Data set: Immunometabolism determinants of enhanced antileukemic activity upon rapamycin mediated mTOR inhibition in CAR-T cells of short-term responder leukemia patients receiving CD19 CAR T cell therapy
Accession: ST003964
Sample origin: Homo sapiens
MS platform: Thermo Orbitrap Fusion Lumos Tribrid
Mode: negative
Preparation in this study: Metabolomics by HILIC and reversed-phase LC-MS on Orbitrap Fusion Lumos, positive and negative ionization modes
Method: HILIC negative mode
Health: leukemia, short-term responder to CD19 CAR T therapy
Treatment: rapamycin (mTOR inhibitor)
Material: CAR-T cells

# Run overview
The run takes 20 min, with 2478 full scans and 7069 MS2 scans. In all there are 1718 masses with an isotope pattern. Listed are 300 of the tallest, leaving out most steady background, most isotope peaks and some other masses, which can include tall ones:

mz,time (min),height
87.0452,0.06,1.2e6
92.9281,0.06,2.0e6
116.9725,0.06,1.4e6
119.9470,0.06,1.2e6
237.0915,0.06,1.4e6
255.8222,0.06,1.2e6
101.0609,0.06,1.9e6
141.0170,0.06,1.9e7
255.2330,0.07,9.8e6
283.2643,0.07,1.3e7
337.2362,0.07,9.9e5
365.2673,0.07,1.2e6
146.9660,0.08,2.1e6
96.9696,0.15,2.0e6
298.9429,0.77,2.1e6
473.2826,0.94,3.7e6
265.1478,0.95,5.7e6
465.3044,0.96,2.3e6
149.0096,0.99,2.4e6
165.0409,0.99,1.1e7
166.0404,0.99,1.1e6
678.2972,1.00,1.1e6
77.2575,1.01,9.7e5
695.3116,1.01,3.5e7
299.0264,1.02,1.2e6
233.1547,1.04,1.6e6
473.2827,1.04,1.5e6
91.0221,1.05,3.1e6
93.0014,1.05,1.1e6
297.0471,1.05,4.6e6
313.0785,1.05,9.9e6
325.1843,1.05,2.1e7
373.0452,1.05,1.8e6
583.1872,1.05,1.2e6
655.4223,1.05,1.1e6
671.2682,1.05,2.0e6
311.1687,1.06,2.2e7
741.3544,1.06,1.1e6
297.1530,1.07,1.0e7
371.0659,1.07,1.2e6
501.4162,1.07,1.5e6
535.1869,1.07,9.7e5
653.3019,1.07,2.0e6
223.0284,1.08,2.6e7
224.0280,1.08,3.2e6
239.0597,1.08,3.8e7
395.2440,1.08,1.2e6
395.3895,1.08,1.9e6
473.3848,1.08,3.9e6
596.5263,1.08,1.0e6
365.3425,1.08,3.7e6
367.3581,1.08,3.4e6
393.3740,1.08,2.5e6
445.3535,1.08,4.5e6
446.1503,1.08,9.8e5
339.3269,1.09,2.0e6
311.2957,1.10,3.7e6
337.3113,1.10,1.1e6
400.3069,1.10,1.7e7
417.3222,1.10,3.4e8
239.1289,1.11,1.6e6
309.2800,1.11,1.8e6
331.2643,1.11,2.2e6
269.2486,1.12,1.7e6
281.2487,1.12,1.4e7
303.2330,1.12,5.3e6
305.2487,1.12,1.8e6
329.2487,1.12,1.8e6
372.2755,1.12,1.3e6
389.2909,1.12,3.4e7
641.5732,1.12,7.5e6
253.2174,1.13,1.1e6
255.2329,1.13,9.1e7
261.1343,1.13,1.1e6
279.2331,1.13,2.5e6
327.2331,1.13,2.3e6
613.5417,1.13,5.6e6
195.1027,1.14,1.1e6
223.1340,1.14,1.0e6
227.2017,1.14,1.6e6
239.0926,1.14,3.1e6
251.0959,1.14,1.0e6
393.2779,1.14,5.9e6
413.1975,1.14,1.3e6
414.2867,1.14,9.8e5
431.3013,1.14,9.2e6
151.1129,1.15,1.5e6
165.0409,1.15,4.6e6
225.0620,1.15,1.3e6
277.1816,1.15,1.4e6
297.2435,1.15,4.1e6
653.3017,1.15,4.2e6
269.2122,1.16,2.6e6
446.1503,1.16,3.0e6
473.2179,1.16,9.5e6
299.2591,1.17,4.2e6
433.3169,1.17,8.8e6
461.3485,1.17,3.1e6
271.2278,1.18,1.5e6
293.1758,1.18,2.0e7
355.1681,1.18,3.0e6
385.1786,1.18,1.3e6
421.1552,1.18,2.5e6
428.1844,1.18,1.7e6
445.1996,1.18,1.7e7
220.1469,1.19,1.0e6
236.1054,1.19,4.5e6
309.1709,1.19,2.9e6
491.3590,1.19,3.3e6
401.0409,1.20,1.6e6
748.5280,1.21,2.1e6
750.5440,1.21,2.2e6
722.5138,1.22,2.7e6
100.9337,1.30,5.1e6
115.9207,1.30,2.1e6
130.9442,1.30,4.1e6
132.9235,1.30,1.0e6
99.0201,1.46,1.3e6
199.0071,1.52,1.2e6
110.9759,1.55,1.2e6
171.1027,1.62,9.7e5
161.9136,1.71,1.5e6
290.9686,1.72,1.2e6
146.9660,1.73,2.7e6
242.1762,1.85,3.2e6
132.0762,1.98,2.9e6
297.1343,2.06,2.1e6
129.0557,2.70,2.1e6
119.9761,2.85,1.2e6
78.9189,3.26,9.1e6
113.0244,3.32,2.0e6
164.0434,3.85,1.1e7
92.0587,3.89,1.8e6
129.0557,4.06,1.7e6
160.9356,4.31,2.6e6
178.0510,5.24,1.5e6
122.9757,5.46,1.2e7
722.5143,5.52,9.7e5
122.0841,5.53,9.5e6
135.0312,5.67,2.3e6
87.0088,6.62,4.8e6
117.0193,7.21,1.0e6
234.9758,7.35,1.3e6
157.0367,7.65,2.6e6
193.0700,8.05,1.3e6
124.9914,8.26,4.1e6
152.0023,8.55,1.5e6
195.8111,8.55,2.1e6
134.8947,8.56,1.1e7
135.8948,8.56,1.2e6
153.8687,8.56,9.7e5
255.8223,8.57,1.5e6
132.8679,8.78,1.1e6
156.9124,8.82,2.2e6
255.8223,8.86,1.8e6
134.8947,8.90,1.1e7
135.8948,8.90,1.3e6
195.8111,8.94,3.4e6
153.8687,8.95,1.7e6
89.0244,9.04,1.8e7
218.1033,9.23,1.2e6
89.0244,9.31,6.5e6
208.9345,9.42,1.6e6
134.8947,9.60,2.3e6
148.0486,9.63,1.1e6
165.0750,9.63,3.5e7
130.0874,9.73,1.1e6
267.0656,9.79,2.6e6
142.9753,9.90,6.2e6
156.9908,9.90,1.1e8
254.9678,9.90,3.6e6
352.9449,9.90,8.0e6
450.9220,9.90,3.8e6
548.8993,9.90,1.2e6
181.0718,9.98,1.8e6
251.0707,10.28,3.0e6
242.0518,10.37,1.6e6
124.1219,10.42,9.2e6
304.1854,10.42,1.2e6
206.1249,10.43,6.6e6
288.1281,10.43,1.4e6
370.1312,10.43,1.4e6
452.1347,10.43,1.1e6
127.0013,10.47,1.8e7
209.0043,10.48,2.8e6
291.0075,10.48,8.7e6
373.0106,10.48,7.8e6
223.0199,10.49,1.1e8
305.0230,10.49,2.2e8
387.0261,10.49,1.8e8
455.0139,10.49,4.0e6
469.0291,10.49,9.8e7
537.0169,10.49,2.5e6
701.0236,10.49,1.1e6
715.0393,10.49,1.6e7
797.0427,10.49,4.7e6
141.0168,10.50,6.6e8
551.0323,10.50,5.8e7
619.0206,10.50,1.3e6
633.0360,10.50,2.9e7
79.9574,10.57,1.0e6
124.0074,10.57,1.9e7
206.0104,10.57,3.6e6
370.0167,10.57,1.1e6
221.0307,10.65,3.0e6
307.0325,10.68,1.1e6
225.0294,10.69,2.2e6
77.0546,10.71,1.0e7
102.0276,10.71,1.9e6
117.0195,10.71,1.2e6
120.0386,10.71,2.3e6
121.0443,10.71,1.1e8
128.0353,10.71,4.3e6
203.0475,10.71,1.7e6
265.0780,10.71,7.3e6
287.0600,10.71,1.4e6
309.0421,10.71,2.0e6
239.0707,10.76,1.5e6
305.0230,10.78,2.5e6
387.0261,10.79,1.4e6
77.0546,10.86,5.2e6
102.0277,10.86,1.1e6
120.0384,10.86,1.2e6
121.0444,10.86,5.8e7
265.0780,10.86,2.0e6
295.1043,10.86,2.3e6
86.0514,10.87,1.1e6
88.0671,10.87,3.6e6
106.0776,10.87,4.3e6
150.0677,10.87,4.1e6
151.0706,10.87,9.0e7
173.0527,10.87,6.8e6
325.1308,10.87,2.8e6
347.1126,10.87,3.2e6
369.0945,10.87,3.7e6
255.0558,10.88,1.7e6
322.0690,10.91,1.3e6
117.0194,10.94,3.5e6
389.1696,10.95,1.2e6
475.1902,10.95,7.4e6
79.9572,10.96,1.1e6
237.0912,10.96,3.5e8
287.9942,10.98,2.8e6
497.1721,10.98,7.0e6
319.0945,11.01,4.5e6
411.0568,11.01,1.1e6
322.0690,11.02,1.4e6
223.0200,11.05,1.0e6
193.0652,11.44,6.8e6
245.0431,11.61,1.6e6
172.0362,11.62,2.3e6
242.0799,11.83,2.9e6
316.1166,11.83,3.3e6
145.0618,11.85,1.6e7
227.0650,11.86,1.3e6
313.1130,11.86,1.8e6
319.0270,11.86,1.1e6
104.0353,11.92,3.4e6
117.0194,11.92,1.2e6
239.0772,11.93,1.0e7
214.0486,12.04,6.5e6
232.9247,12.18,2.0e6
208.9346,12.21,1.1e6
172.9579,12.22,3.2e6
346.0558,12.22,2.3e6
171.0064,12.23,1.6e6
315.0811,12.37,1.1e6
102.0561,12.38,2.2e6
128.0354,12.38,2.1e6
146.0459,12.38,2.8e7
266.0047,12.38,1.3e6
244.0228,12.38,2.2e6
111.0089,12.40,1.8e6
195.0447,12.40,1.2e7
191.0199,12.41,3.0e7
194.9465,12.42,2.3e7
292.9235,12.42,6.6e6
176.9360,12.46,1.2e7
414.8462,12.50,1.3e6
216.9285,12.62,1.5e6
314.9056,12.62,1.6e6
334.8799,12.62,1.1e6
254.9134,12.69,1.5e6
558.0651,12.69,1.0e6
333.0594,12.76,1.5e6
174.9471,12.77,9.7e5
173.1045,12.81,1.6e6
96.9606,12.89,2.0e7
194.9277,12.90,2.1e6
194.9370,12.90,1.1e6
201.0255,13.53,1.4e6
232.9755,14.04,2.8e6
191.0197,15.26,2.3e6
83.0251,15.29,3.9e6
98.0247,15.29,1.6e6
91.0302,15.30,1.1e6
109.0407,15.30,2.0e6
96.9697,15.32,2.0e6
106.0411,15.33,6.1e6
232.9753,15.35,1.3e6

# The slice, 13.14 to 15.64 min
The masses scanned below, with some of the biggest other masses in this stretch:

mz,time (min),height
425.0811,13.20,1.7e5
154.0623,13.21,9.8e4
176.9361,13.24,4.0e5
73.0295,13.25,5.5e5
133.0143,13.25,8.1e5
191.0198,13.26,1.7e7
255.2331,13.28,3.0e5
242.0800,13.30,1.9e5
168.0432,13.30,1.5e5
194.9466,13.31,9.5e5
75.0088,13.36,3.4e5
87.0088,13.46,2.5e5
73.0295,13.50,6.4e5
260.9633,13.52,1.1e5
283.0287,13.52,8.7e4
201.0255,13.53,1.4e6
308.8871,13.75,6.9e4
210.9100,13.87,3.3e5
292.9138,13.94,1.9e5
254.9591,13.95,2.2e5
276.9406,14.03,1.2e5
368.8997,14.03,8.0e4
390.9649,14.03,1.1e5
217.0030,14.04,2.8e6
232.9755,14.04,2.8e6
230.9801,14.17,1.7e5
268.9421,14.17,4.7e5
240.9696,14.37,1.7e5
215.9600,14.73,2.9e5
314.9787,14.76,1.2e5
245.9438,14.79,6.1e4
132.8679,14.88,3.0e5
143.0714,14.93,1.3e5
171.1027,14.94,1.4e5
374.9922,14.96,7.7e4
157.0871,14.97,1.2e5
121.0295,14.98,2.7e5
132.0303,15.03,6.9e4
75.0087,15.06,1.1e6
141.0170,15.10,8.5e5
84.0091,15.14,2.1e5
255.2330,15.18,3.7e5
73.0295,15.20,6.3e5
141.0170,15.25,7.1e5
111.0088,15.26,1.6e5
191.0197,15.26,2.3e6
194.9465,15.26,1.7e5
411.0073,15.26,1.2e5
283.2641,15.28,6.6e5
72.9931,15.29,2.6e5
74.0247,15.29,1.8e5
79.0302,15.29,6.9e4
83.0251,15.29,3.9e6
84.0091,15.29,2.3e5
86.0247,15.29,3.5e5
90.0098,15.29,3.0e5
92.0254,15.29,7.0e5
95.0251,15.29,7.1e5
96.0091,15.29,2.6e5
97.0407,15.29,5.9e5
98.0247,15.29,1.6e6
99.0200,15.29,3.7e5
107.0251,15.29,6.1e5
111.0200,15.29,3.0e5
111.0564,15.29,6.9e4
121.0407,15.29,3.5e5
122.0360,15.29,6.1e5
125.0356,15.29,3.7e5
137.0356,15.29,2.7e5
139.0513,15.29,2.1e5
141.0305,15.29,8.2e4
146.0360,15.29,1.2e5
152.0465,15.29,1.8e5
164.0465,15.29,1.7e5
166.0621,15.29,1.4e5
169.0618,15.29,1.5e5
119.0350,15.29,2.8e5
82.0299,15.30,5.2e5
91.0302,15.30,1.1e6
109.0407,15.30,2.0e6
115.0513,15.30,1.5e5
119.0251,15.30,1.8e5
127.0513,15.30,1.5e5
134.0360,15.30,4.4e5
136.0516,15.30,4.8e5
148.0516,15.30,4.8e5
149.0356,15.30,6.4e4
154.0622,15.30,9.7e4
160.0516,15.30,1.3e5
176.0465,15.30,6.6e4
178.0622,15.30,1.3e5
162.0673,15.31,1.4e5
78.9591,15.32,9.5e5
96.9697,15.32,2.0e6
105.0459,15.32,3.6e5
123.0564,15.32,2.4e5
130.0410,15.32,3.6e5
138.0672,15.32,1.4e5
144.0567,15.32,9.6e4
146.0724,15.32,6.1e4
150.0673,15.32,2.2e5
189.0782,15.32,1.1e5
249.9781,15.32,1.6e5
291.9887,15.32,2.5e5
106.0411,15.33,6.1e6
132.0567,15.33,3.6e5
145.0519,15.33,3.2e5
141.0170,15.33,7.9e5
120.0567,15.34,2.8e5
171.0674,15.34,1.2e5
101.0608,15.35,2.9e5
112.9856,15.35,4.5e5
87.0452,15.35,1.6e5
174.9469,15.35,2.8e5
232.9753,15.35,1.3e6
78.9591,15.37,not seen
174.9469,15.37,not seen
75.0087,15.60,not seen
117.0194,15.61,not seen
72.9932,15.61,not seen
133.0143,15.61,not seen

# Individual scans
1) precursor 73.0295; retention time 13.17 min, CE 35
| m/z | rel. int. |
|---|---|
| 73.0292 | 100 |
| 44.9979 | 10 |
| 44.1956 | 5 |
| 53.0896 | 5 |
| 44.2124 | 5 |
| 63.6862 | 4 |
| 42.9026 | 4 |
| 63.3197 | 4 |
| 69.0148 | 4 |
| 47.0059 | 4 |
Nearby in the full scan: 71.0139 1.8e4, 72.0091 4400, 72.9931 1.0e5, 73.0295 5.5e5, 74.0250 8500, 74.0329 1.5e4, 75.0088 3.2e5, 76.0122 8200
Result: Composition C3H5O2-; not identified further. Possibly formed in the source.

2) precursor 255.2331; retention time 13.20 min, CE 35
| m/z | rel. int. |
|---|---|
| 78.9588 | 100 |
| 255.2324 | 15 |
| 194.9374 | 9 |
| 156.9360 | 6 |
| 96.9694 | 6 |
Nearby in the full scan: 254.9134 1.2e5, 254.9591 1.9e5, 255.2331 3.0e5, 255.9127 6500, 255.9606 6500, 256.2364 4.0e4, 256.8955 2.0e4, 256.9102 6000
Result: Tentative composition C16H31O2-. Some main peaks are unassigned, so the spectrum may be mixed. The spectrum may be mixed.

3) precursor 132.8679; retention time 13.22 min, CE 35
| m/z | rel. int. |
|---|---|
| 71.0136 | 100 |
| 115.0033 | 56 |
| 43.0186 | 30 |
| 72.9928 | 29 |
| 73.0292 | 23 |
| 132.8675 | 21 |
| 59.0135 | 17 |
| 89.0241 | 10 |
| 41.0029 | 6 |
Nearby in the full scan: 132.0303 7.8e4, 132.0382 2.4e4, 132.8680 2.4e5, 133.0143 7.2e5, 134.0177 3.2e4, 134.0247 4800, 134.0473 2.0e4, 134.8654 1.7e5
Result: No formula scored well. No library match. The spectrum may be mixed.

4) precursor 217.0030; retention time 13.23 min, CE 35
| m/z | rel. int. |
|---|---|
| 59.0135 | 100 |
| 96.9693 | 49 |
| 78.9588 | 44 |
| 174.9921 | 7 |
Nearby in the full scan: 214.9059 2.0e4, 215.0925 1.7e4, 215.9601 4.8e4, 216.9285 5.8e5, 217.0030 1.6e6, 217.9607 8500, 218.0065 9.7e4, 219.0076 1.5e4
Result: Likely inorganic or metal-containing ion. Confidence 0.80.

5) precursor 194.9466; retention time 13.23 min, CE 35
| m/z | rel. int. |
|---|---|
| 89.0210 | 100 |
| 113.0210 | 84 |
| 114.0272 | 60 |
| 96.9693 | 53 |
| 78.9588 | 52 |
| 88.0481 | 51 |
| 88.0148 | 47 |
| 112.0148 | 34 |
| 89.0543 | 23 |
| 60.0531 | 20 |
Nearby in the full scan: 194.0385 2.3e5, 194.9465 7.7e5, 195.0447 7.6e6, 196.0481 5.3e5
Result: The ion at 96.9693 would be the monomer if this is a proton-bound dimer. Mass differences fit H3PO4 to 96.9693. No formula scored well. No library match. The spectrum may be mixed.

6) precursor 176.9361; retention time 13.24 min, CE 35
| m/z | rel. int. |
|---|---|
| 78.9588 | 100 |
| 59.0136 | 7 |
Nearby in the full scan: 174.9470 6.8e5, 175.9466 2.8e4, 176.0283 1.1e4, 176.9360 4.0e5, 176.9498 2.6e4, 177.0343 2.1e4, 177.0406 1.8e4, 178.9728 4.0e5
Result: Mass differences fit H3PO4 to 78.9588. No formula scored well. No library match.

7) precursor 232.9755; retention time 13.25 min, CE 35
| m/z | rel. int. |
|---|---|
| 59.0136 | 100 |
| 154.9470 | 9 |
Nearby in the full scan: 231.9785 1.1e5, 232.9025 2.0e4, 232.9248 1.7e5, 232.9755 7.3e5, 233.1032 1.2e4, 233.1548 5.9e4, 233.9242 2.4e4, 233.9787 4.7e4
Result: Small ions: 59.0136 C2H3O2-. Ranked ion formulas (unconfirmed): C7H5O7S-, score 0.23. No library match.

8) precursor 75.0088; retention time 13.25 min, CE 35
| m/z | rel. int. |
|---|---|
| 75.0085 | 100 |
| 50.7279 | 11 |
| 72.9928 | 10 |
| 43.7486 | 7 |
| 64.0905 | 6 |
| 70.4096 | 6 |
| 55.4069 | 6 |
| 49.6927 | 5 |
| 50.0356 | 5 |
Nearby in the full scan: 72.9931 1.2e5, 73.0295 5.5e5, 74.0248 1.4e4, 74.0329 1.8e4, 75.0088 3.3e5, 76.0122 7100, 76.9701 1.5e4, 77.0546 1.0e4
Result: C2H3O3-; most likely C2H4O3 as [M-H]-. No structure assigned.

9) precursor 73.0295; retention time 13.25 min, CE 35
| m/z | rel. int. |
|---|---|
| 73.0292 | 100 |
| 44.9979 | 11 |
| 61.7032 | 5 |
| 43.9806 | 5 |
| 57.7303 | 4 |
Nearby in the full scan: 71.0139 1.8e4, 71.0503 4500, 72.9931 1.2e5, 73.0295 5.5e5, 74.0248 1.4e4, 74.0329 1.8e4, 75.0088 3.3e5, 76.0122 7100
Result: Composition C3H5O2-; not identified further. Possibly formed in the source.

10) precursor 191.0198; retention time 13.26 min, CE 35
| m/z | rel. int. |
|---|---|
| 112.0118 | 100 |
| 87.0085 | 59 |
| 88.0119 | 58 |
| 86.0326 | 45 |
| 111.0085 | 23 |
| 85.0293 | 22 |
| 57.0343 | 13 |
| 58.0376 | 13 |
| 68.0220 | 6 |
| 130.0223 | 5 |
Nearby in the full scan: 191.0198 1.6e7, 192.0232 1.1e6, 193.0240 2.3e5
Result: Composition C6H7O7-; not identified further. Some main peaks are unassigned, so the spectrum may be mixed.

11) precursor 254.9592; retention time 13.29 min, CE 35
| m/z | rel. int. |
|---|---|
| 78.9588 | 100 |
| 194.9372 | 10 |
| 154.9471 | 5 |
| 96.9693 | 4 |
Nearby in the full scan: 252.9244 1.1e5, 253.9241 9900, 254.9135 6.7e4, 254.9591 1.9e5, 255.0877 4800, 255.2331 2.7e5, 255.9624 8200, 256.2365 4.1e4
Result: Likely inorganic or metal-containing ion. Confidence 0.80. The spectrum may be mixed.

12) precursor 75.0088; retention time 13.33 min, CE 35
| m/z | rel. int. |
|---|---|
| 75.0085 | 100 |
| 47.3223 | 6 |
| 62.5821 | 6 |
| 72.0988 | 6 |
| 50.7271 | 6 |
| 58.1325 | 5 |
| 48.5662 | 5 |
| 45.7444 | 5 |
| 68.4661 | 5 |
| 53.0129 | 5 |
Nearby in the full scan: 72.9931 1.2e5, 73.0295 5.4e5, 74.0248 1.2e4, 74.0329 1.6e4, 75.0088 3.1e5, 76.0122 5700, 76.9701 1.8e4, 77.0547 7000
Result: Composition C2H3O3-; not identified further.

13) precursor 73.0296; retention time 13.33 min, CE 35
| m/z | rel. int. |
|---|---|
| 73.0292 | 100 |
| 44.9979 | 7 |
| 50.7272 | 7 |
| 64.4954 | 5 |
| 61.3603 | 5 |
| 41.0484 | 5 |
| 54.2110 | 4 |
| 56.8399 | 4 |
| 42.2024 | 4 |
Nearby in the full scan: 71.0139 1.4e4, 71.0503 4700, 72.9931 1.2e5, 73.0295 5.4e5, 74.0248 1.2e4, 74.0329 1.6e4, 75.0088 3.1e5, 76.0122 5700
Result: Composition C3H5O2-; not identified further. This scan alone may not settle the call.

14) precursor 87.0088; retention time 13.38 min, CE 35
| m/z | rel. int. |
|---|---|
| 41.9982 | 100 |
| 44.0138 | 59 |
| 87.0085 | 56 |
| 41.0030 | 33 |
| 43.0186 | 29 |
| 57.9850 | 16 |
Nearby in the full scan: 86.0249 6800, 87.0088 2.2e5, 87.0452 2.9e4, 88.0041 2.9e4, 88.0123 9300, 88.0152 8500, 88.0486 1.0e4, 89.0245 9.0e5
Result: Composition C3H3O3-; not identified further. Possibly formed in the source. Some main peaks are unassigned, so the spectrum may be mixed.

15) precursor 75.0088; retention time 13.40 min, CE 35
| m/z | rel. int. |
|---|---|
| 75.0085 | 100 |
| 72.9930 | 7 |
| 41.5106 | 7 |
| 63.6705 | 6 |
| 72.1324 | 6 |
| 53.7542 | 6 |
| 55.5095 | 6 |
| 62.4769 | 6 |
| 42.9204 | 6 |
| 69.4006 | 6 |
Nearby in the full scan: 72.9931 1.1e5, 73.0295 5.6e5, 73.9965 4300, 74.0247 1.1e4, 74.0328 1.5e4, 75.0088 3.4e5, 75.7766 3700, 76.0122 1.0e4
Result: C2H3O3-; most likely C2H4O3 as [M-H]-. No structure assigned.

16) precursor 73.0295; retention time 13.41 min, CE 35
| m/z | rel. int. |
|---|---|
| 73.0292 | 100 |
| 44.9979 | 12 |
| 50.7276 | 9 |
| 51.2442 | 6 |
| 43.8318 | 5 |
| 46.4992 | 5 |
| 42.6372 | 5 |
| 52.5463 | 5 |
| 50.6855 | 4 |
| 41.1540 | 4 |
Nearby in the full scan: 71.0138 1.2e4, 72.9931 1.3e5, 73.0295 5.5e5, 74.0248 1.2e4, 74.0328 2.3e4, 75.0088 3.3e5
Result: Composition C3H5O2-; not identified further. This scan alone may not settle the call.

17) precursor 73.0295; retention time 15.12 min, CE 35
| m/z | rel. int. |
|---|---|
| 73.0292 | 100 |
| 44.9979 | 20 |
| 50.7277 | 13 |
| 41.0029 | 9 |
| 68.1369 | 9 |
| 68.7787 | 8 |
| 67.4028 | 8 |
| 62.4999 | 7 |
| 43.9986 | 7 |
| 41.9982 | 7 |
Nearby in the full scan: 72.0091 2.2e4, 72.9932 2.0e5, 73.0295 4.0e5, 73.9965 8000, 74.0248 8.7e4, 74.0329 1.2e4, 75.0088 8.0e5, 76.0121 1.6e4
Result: Composition C3H5O2-; not identified further. This scan alone may not settle the call.

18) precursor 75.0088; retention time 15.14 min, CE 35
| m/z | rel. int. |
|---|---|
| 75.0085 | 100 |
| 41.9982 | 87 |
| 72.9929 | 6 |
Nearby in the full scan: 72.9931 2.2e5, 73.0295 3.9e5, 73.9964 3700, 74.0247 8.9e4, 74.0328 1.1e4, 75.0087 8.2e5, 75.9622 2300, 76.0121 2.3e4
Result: C2H3O3-; most likely C2H4O3 as [M-H]-. No structure assigned.

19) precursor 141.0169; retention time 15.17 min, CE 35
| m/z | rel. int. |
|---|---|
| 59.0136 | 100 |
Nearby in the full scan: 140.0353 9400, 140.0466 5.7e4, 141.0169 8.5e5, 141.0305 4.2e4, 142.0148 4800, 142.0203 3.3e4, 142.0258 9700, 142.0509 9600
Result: Likely salt cluster ion: C4H6O4Na-. Confidence 0.97.

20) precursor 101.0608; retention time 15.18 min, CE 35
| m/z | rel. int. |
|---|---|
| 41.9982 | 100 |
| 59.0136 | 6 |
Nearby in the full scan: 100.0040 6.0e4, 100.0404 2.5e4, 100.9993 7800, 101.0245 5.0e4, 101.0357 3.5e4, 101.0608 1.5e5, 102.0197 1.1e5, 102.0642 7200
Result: Tentative composition C5H9O2-. Some main peaks are unassigned, so the spectrum may be mixed.

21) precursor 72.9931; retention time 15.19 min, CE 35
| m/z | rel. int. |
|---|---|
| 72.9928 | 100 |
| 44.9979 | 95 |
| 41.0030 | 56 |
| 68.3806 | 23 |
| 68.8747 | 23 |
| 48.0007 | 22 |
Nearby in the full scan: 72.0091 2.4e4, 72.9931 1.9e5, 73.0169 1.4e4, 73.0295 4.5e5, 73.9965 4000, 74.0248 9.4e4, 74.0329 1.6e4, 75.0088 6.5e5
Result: Composition C2HO3-; not identified further. Possibly formed in the source. The spectrum may be mixed.

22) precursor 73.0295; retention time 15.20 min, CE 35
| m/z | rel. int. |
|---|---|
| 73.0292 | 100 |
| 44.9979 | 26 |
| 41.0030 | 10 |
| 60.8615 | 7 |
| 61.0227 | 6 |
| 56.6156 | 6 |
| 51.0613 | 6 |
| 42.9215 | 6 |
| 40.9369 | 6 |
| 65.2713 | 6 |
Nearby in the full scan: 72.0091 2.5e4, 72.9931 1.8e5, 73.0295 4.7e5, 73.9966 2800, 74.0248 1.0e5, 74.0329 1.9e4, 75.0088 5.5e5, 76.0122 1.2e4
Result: Composition C3H5O2-; not identified further. Possibly formed in the source.

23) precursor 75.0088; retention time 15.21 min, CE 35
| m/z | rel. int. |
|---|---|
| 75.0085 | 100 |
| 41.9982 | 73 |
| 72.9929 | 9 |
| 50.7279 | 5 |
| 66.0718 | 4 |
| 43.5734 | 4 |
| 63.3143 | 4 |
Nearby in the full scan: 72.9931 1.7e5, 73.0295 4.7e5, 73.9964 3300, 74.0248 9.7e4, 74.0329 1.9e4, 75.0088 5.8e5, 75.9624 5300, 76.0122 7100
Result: Composition C2H3O3-; not identified further.

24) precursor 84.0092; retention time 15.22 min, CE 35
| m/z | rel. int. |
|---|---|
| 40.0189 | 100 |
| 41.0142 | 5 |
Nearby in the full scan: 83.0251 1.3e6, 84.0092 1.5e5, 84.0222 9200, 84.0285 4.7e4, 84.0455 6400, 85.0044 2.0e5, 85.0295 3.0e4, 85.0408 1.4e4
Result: [M-H]- of C3H3NO2; best candidate, uncertain: Cyanoacetic acid, N#CCC(=O)O. Confidence 0.61. Class: Carboxylic acids and derivatives.
Structure candidates for C3H3NO2 [M-H]-, most likely first: Cyanoacetic acid, N#CCC(=O)O (61%); 1H-azirine-2-carboxylic acid, O=C(O)C1=CN1 (18%); not listed (21%)
Assigned peaks: m/z 40.0189 C2H2N- (loss of CO2)

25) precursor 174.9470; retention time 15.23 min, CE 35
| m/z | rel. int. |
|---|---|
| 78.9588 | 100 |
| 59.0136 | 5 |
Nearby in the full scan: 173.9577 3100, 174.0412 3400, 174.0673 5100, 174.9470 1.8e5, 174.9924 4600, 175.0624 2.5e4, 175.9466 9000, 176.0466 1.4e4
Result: Likely inorganic or metal-containing ion. This scan alone may not settle the call. Confidence 0.78.

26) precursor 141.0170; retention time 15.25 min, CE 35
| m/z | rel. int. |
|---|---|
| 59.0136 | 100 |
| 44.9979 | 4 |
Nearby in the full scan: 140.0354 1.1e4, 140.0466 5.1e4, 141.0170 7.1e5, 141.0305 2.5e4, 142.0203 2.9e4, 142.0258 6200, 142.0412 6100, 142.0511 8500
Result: Likely salt cluster ion: C4H6O4Na-. Confidence 0.97.

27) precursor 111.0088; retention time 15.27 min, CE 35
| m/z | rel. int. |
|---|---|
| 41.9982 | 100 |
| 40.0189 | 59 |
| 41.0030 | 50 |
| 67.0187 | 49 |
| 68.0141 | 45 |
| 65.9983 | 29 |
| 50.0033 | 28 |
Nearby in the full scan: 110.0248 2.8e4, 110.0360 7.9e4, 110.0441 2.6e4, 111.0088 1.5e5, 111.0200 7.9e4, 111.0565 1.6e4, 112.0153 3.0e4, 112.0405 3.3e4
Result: Composition C5H3O3-; not identified further. This scan alone may not settle the call. Some main peaks are unassigned, so the spectrum may be mixed.

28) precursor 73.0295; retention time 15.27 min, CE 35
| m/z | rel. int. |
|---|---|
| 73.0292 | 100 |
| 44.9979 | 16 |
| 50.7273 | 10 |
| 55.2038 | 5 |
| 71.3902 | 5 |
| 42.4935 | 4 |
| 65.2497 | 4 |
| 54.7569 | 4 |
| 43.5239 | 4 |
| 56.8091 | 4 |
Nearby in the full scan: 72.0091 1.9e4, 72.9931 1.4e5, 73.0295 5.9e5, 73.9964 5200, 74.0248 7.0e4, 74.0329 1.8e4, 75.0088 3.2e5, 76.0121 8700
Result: Composition C3H5O2-; not identified further. Possibly formed in the source.

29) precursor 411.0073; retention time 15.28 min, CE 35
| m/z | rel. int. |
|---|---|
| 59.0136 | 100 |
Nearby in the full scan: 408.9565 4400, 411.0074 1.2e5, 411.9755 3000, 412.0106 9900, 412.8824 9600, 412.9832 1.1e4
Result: Small ions: 59.0136 C2H3O2-. Ranked ion formulas (unconfirmed): C14H11N4O7S2-, score 0.21. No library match.

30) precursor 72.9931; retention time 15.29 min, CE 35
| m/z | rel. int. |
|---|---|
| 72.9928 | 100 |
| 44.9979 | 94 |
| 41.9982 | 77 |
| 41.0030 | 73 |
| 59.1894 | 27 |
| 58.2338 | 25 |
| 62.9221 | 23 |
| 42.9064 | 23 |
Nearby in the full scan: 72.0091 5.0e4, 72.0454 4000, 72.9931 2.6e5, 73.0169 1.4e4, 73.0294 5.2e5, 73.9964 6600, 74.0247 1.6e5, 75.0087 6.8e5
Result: Composition C2HO3-; not identified further. The spectrum may be mixed.

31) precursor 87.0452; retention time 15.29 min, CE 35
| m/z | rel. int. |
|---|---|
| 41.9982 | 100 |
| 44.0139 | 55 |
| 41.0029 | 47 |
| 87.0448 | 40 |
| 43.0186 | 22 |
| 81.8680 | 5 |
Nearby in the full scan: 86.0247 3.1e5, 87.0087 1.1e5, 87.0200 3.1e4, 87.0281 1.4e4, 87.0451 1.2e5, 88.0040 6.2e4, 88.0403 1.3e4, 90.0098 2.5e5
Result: Tentative composition C4H7O2-. This spectrum alone may not be enough to confirm it. Some main peaks are unassigned, so the spectrum may be mixed. The spectrum may be mixed.

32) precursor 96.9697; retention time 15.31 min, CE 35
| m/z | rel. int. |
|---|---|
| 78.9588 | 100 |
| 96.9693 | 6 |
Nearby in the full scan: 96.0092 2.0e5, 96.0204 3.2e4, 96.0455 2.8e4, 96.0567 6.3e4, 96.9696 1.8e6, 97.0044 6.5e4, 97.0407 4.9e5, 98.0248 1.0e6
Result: Likely inorganic or metal-containing ion. Confidence 0.65.

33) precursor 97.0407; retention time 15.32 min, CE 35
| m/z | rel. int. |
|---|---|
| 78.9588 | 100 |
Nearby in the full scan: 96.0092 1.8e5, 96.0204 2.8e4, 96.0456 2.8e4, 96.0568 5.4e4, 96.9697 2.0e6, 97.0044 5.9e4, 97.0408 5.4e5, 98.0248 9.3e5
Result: Tentative composition C4H5N2O-. Some main peaks are unassigned, so the spectrum may be mixed. The spectrum may be mixed.

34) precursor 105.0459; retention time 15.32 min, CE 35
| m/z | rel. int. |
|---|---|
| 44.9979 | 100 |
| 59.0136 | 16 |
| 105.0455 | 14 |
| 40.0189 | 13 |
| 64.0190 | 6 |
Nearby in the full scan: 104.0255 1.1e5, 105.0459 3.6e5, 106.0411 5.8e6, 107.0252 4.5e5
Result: Tentative composition C6H5N2-. Another ion of the same compound would help confirm this. Some main peaks are unassigned, so the spectrum may be mixed.

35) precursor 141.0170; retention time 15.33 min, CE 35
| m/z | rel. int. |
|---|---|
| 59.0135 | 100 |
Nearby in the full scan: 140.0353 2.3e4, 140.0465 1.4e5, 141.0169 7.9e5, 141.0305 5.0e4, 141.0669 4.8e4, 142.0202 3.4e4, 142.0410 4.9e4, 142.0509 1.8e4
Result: Tentative composition C4H6NaO4-. Another ion of the same compound would help confirm this. Confidence 0.88.
Assigned peaks: m/z 59.0135 C2H3O2- (loss of C2H3NaO2)

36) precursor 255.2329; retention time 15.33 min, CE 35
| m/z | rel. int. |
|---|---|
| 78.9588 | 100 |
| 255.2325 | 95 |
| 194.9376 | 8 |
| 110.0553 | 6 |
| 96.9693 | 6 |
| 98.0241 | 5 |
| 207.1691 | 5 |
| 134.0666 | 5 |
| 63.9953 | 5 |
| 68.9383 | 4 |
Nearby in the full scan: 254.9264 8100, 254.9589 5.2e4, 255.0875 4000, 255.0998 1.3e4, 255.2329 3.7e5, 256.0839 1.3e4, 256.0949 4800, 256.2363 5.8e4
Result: Tentative composition C16H31O2-. Some main peaks are unassigned, so the spectrum may be mixed.

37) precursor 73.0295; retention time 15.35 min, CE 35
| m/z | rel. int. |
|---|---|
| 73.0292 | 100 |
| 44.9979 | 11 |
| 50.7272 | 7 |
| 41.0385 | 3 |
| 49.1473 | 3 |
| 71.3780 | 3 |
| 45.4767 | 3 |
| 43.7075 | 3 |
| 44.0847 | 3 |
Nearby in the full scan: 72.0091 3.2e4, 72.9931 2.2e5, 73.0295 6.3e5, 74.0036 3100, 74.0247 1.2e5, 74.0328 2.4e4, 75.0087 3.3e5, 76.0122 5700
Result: Composition C3H5O2-; not identified further. Possibly formed in the source.

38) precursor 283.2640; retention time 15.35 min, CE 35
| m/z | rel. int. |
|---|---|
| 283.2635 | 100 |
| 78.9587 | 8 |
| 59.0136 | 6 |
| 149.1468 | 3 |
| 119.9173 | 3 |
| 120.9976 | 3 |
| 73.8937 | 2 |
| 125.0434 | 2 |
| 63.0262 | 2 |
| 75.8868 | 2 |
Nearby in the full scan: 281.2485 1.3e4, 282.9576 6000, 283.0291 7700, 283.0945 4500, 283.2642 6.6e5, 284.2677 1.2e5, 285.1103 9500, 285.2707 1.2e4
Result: Tentative composition C18H35O2-. This scan alone may not settle the call.

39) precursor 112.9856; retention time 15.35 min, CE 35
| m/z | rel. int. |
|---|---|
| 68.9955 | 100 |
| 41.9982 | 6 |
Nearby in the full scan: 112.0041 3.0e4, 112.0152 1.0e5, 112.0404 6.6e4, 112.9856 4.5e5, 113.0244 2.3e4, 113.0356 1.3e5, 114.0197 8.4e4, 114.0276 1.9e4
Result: [M-H]- of C2HF3O2; a weak lead is Trifluoroacetic acid, O=C(O)C(F)(F)F or something close to it. Confidence 0.52. Class: Carboxylic acids and derivatives.
Structure candidates for C2HF3O2 [M-H]-, most likely first: Trifluoroacetic acid, O=C(O)C(F)(F)F (49%); not listed (51%)
Assigned peaks: m/z 68.9955 CF3- (loss of CO2)

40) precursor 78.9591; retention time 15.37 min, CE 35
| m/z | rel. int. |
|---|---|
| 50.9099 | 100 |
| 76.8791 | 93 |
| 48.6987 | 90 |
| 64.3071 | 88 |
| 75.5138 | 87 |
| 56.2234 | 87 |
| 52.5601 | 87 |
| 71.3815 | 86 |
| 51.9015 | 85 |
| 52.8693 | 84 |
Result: Likely inorganic or metal-containing ion. Confidence 0.65.

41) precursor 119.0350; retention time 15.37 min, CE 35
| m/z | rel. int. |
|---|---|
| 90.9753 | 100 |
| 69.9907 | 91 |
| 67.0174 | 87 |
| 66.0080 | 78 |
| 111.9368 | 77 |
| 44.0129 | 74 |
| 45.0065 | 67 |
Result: Tentative composition C4H7O4-. Some main peaks are unassigned, so the spectrum may be mixed.

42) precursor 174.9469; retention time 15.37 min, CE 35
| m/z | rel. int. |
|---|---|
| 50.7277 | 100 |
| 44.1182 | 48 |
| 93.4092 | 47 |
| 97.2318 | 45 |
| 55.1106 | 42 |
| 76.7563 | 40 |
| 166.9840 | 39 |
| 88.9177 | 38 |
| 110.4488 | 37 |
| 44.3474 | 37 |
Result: Likely inorganic or metal-containing ion. This scan alone may not settle the call. Confidence 0.78.

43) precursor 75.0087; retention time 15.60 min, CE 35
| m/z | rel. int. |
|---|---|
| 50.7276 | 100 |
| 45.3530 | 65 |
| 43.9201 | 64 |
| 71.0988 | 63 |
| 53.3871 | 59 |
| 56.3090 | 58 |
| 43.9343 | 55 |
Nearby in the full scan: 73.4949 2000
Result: Composition C2H3O3-; not identified further. Some main peaks are unassigned, so the spectrum may be mixed.

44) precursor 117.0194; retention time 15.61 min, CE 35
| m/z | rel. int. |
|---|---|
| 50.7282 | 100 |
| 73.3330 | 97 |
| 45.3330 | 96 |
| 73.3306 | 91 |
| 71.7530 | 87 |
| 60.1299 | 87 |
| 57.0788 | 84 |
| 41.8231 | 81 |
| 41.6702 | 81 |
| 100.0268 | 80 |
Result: Composition C4H5O4-; not identified further. Some main peaks are unassigned, so the spectrum may be mixed.

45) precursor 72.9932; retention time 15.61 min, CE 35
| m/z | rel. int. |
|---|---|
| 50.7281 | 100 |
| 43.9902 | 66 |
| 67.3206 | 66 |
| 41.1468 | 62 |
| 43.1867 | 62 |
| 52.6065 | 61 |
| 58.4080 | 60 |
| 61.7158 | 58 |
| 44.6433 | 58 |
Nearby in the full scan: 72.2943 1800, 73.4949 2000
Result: Composition C2HO3-; not identified further. Another ion of the same compound would help confirm this. Some main peaks are unassigned, so the spectrum may be mixed.

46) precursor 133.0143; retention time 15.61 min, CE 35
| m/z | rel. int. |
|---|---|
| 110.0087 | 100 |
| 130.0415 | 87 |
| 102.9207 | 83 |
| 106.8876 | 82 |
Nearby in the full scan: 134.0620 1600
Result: Composition C4H5O5-; not identified further. Some main peaks are unassigned, so the spectrum may be mixed.

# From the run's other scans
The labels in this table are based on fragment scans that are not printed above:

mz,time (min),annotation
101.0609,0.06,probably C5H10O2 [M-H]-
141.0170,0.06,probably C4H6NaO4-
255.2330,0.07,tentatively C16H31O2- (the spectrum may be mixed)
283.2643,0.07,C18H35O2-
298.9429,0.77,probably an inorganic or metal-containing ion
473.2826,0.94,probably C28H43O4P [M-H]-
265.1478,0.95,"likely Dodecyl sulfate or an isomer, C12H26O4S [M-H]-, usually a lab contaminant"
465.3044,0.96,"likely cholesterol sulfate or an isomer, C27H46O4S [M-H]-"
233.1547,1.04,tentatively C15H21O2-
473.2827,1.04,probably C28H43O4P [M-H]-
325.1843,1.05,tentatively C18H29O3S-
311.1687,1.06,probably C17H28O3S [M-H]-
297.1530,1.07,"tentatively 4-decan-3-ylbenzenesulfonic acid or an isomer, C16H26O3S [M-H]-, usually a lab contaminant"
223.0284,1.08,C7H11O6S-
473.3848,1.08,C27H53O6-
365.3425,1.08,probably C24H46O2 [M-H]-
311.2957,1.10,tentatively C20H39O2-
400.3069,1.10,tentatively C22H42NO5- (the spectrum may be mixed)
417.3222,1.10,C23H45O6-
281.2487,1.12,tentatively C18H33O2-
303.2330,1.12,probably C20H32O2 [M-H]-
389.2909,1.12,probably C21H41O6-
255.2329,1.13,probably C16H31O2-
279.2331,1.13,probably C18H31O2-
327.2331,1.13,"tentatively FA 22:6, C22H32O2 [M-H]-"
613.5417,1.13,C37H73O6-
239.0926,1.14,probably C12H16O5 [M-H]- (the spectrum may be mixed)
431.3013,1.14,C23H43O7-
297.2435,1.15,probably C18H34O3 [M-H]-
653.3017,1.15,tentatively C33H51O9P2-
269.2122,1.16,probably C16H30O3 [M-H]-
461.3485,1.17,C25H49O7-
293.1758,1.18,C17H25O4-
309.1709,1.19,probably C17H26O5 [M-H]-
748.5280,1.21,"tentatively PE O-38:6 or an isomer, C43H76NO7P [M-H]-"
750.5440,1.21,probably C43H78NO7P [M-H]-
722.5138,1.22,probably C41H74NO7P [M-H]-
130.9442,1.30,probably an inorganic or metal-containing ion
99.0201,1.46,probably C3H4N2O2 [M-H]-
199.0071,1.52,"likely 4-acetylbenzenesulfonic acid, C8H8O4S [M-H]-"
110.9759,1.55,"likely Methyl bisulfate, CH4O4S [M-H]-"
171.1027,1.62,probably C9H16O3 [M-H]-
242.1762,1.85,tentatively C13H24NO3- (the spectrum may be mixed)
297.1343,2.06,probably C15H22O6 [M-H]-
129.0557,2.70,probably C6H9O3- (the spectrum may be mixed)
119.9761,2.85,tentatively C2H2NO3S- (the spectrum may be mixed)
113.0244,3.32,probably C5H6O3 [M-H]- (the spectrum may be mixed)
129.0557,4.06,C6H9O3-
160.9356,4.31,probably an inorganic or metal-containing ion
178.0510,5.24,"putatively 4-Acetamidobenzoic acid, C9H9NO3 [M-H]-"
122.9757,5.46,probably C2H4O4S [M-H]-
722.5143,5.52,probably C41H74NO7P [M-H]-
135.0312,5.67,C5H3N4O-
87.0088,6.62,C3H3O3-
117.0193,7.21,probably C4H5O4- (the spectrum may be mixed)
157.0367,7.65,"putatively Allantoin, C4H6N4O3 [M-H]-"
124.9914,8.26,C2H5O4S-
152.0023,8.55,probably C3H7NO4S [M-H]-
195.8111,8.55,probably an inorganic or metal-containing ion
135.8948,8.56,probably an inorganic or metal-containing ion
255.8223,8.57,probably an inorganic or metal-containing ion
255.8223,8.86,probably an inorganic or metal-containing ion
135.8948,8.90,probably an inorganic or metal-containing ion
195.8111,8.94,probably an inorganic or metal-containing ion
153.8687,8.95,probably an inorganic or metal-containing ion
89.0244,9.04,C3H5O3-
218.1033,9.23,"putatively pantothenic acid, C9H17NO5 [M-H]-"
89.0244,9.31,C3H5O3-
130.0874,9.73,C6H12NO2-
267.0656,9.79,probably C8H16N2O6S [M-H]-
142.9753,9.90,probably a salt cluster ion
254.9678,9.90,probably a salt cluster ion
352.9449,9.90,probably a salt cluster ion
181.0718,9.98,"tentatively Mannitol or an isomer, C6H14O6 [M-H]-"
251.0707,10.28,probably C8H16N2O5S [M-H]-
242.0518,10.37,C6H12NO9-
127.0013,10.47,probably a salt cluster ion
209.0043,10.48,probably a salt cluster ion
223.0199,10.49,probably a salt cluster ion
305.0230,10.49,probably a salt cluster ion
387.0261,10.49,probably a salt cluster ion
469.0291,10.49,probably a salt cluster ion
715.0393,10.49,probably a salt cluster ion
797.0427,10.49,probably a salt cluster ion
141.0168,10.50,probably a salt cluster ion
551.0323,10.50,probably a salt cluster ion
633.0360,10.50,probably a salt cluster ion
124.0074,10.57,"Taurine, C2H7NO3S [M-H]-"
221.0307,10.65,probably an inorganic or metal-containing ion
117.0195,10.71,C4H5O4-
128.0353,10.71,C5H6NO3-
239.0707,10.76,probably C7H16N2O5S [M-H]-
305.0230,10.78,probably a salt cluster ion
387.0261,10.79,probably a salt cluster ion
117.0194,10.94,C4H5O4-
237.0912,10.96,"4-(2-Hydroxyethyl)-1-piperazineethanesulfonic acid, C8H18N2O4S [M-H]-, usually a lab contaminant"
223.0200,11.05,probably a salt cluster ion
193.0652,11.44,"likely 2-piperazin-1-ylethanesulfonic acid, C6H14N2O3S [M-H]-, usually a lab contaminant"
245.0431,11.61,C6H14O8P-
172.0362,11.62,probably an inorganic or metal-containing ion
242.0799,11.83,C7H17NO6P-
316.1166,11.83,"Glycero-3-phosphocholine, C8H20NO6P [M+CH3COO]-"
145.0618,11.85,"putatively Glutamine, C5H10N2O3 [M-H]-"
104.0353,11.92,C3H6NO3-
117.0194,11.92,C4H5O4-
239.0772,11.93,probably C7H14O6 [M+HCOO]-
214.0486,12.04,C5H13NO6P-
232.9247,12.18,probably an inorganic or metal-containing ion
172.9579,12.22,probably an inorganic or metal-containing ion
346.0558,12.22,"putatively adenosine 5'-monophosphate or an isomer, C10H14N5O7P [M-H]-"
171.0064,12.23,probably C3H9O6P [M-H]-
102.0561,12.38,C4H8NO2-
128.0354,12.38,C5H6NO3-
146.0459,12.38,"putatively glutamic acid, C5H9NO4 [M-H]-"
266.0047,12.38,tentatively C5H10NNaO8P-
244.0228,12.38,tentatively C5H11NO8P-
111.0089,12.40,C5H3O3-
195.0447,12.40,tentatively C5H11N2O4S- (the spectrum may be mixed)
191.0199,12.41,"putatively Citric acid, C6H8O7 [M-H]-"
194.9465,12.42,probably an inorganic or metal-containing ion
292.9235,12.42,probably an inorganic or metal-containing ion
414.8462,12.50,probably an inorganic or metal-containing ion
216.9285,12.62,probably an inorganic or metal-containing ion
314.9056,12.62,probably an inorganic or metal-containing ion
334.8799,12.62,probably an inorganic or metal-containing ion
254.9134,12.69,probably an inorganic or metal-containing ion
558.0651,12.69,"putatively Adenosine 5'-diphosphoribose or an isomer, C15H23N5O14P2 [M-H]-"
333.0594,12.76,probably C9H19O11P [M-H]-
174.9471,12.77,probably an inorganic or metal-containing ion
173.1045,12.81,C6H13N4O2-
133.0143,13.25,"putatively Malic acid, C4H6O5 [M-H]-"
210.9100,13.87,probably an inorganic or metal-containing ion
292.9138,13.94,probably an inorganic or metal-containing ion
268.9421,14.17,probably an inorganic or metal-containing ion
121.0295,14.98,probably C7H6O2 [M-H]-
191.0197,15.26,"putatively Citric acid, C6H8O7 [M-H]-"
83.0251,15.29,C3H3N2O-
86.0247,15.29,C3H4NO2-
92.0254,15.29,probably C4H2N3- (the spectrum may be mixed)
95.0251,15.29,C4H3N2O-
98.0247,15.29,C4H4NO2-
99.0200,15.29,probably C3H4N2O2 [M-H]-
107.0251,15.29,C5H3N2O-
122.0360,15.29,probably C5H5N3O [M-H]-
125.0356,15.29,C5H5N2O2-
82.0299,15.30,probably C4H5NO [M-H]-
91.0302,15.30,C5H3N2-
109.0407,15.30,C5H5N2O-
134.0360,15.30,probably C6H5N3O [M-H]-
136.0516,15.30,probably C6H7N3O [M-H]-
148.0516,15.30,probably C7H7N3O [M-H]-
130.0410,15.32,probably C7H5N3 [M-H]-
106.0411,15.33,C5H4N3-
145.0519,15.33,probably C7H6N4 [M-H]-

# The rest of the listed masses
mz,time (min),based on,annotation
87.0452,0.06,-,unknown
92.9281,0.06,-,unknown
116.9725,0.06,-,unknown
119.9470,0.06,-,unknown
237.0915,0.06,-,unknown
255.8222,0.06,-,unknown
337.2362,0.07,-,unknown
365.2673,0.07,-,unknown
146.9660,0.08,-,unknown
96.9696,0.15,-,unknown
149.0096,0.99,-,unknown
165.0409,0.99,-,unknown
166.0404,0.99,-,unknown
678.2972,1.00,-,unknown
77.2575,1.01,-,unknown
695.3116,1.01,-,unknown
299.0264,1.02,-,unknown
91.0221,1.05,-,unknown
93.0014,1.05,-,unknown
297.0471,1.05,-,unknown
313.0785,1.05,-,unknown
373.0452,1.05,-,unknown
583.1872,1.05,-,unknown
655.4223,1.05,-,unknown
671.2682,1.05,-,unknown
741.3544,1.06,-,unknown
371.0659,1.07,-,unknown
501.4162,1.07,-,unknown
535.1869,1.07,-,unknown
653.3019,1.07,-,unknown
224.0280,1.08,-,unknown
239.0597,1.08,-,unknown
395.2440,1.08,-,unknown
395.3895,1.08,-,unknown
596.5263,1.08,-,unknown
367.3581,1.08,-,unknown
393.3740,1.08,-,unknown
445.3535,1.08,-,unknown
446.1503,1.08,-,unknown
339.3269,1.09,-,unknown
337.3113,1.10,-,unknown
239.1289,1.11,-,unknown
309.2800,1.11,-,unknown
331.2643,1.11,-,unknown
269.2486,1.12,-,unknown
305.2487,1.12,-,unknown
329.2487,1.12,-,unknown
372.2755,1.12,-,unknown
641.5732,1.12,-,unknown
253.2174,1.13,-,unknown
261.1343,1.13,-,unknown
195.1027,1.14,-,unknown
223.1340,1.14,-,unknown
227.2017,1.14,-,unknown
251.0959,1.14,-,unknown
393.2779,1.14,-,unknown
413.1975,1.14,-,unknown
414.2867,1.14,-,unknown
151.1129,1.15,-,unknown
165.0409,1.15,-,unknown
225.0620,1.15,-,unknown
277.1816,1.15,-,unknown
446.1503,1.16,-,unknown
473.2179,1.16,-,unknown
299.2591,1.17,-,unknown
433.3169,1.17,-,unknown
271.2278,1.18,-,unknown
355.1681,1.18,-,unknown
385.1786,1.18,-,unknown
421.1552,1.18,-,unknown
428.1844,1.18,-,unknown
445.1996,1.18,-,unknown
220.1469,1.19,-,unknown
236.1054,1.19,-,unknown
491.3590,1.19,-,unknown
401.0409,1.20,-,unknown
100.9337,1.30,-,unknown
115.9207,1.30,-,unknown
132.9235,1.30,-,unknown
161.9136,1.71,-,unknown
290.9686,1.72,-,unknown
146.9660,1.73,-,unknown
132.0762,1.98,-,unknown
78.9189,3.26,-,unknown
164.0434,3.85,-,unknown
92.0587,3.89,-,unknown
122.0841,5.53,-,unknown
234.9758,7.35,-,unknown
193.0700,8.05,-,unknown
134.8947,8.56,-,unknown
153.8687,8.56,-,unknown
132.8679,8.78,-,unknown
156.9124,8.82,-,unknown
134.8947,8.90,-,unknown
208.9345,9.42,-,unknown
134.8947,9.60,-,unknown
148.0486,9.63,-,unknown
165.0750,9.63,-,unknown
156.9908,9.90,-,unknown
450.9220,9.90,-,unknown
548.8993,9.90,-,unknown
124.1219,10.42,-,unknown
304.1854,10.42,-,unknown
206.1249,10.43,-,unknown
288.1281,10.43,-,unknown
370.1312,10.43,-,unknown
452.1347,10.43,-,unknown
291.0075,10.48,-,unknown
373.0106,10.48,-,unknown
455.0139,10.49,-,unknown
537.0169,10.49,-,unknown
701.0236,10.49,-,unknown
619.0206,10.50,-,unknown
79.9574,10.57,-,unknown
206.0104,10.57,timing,probably [M-H+CH3COONa]- of the molecule that gives 124.0074 (Taurine)
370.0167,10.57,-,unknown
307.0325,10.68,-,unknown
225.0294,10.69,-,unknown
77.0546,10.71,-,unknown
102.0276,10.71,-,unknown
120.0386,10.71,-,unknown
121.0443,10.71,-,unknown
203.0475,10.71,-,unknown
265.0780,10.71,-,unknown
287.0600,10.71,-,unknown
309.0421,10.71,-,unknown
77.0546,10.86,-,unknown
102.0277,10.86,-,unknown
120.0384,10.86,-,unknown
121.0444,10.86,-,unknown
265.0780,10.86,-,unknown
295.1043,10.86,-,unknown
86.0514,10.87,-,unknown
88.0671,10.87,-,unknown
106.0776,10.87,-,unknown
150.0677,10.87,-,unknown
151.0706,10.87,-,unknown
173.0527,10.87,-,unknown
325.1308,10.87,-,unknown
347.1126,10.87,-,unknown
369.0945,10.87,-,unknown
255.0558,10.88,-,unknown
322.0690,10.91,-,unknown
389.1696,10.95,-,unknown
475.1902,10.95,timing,"probably [2M-H]- of the molecule that gives 237.0912 (C8H18N2O4S), usually a lab contaminant"
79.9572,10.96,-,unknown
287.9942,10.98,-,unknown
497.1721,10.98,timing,"probably [2M+Na-2H]- of the molecule that gives 237.0912 (C8H18N2O4S), usually a lab contaminant"
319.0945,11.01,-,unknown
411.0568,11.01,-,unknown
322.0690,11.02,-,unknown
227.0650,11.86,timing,probably [M-H+CH3COONa]- of the molecule that gives 145.0618 (putatively Glutamine)
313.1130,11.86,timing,probably [2M+Na-2H]- of the molecule that gives 145.0618 (putatively Glutamine)
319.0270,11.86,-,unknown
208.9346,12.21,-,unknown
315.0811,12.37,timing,probably [2M+Na-2H]- of the molecule that gives 146.0459 (putatively glutamic acid)
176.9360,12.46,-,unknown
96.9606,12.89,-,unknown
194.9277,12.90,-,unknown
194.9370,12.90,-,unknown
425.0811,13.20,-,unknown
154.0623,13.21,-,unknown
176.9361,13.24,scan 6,unknown
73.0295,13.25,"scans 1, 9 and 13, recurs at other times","probably C3H5O2- (perhaps background, or a peak's tail)"
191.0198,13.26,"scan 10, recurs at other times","probably C6H7O7- (the spectrum may be mixed) (perhaps background, or a peak's tail)"
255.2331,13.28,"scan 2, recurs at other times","tentatively C16H31O2- (the spectrum may be mixed) (perhaps background, or a peak's tail)"
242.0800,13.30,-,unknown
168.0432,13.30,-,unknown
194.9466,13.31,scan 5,unknown
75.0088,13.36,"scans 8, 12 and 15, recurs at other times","probably C2H4O3 [M-H]- (perhaps background, or a peak's tail)"
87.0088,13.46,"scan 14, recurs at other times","probably C3H3O3- (the spectrum may be mixed) (perhaps background, or a peak's tail)"
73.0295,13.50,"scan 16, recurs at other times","probably C3H5O2- (perhaps background, or a peak's tail)"
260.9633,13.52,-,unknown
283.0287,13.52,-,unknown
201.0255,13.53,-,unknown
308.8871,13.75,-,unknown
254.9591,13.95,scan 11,probably an inorganic or metal-containing ion
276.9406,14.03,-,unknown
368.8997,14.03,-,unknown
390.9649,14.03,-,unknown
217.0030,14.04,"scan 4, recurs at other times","probably an inorganic or metal-containing ion (perhaps background, or a peak's tail)"
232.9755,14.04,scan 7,unknown
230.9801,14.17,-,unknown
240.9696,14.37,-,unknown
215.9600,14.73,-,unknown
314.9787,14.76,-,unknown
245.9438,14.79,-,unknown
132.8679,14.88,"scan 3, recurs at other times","unknown (perhaps background, or a peak's tail)"
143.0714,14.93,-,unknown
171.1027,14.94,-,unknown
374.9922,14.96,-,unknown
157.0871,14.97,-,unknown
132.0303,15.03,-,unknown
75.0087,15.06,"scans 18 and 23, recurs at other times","probably C2H4O3 [M-H]- (perhaps background, or a peak's tail)"
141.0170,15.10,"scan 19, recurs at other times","probably a salt cluster ion (perhaps background, or a peak's tail)"
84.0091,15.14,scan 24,"tentatively Cyanoacetic acid, C3H3NO2 [M-H]-"
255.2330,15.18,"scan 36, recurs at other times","tentatively C16H31O2- (the spectrum may be mixed) (perhaps background, or a peak's tail)"
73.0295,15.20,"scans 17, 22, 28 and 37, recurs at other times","probably C3H5O2- (perhaps background, or a peak's tail)"
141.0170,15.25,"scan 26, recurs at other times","probably a salt cluster ion (perhaps background, or a peak's tail)"
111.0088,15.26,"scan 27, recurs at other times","probably C5H3O3- (the spectrum may be mixed) (perhaps background, or a peak's tail)"
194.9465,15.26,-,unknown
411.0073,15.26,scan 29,unknown
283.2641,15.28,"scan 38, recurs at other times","tentatively C18H35O2- (perhaps background, or a peak's tail)"
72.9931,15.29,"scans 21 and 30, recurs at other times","probably C2HO3- (the spectrum may be mixed) (perhaps background, or a peak's tail)"
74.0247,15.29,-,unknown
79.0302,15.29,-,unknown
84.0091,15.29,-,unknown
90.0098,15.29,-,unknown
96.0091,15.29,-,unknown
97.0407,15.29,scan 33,tentatively C4H5N2O- (the spectrum may be mixed)
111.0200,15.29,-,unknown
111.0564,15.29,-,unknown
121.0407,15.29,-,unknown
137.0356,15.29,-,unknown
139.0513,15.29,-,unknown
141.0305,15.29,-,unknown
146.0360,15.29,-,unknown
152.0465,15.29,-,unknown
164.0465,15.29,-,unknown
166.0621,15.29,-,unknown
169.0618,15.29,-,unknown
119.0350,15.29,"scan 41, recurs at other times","tentatively C4H7O4- (the spectrum may be mixed) (perhaps background, or a peak's tail)"
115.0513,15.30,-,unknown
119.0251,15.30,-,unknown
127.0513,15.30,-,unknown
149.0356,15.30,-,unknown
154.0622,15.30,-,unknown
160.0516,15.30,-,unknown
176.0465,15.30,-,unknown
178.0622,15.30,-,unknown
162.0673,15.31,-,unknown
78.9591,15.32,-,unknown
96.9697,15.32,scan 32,probably an inorganic or metal-containing ion
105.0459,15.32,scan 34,tentatively C6H5N2- (the spectrum may be mixed)
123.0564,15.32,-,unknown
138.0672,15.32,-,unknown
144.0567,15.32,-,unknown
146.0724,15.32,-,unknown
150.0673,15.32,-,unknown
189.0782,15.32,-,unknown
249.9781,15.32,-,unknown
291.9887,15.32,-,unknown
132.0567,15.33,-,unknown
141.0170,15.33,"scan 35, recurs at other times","tentatively C4H6NaO4- (perhaps background, or a peak's tail)"
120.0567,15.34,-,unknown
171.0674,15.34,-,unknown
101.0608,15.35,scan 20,tentatively C5H9O2- (the spectrum may be mixed)
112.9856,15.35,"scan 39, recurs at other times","tentatively Trifluoroacetic acid or an isomer, C2HF3O2 [M-H]-, usually a lab contaminant (perhaps background, or a peak's tail)"
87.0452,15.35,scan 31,tentatively C4H7O2- (the spectrum may be mixed)
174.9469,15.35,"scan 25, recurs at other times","probably an inorganic or metal-containing ion (perhaps background, or a peak's tail)"
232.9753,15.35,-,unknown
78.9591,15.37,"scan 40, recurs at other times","probably an inorganic or metal-containing ion (not in the survey scan, so doubtful) (perhaps background, or a peak's tail)"
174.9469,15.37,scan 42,"probably an inorganic or metal-containing ion (not in the survey scan, so doubtful)"
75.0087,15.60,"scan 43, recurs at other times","probably C2H3O3- (the spectrum may be mixed) (not in the survey scan, so doubtful) (perhaps background, or a peak's tail)"
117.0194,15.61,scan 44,"probably C4H5O4- (the spectrum may be mixed) (not in the survey scan, so doubtful)"
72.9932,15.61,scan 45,"probably C2HO3- (the spectrum may be mixed) (not in the survey scan, so doubtful)"
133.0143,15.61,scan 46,"probably C4H5O5- (the spectrum may be mixed) (not in the survey scan, so doubtful)"

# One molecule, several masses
- At 10.57 min, 2 masses probably come from one molecule, Taurine (C2H7NO3S): 124.0074 [M-H]- and 206.0104 [M-H+CH3COONa]-.
- At 10.96 min, 3 masses probably come from one molecule, 4-(2-Hydroxyethyl)-1-piperazineethanesulfonic acid (C8H18N2O4S), usually a lab contaminant: 237.0912 [M-H]-, 475.1902 [2M-H]- and 497.1721 [2M+Na-2H]-.
- At 11.85 min, 3 masses probably come from one molecule, putatively Glutamine (C5H10N2O3): 145.0618 [M-H]-, 227.0650 [M-H+CH3COONa]- and 313.1130 [2M+Na-2H]-.
- At 12.38 min, 2 masses probably come from one molecule, putatively glutamic acid (C5H9NO4): 146.0459 [M-H]- and 315.0811 [2M+Na-2H]-.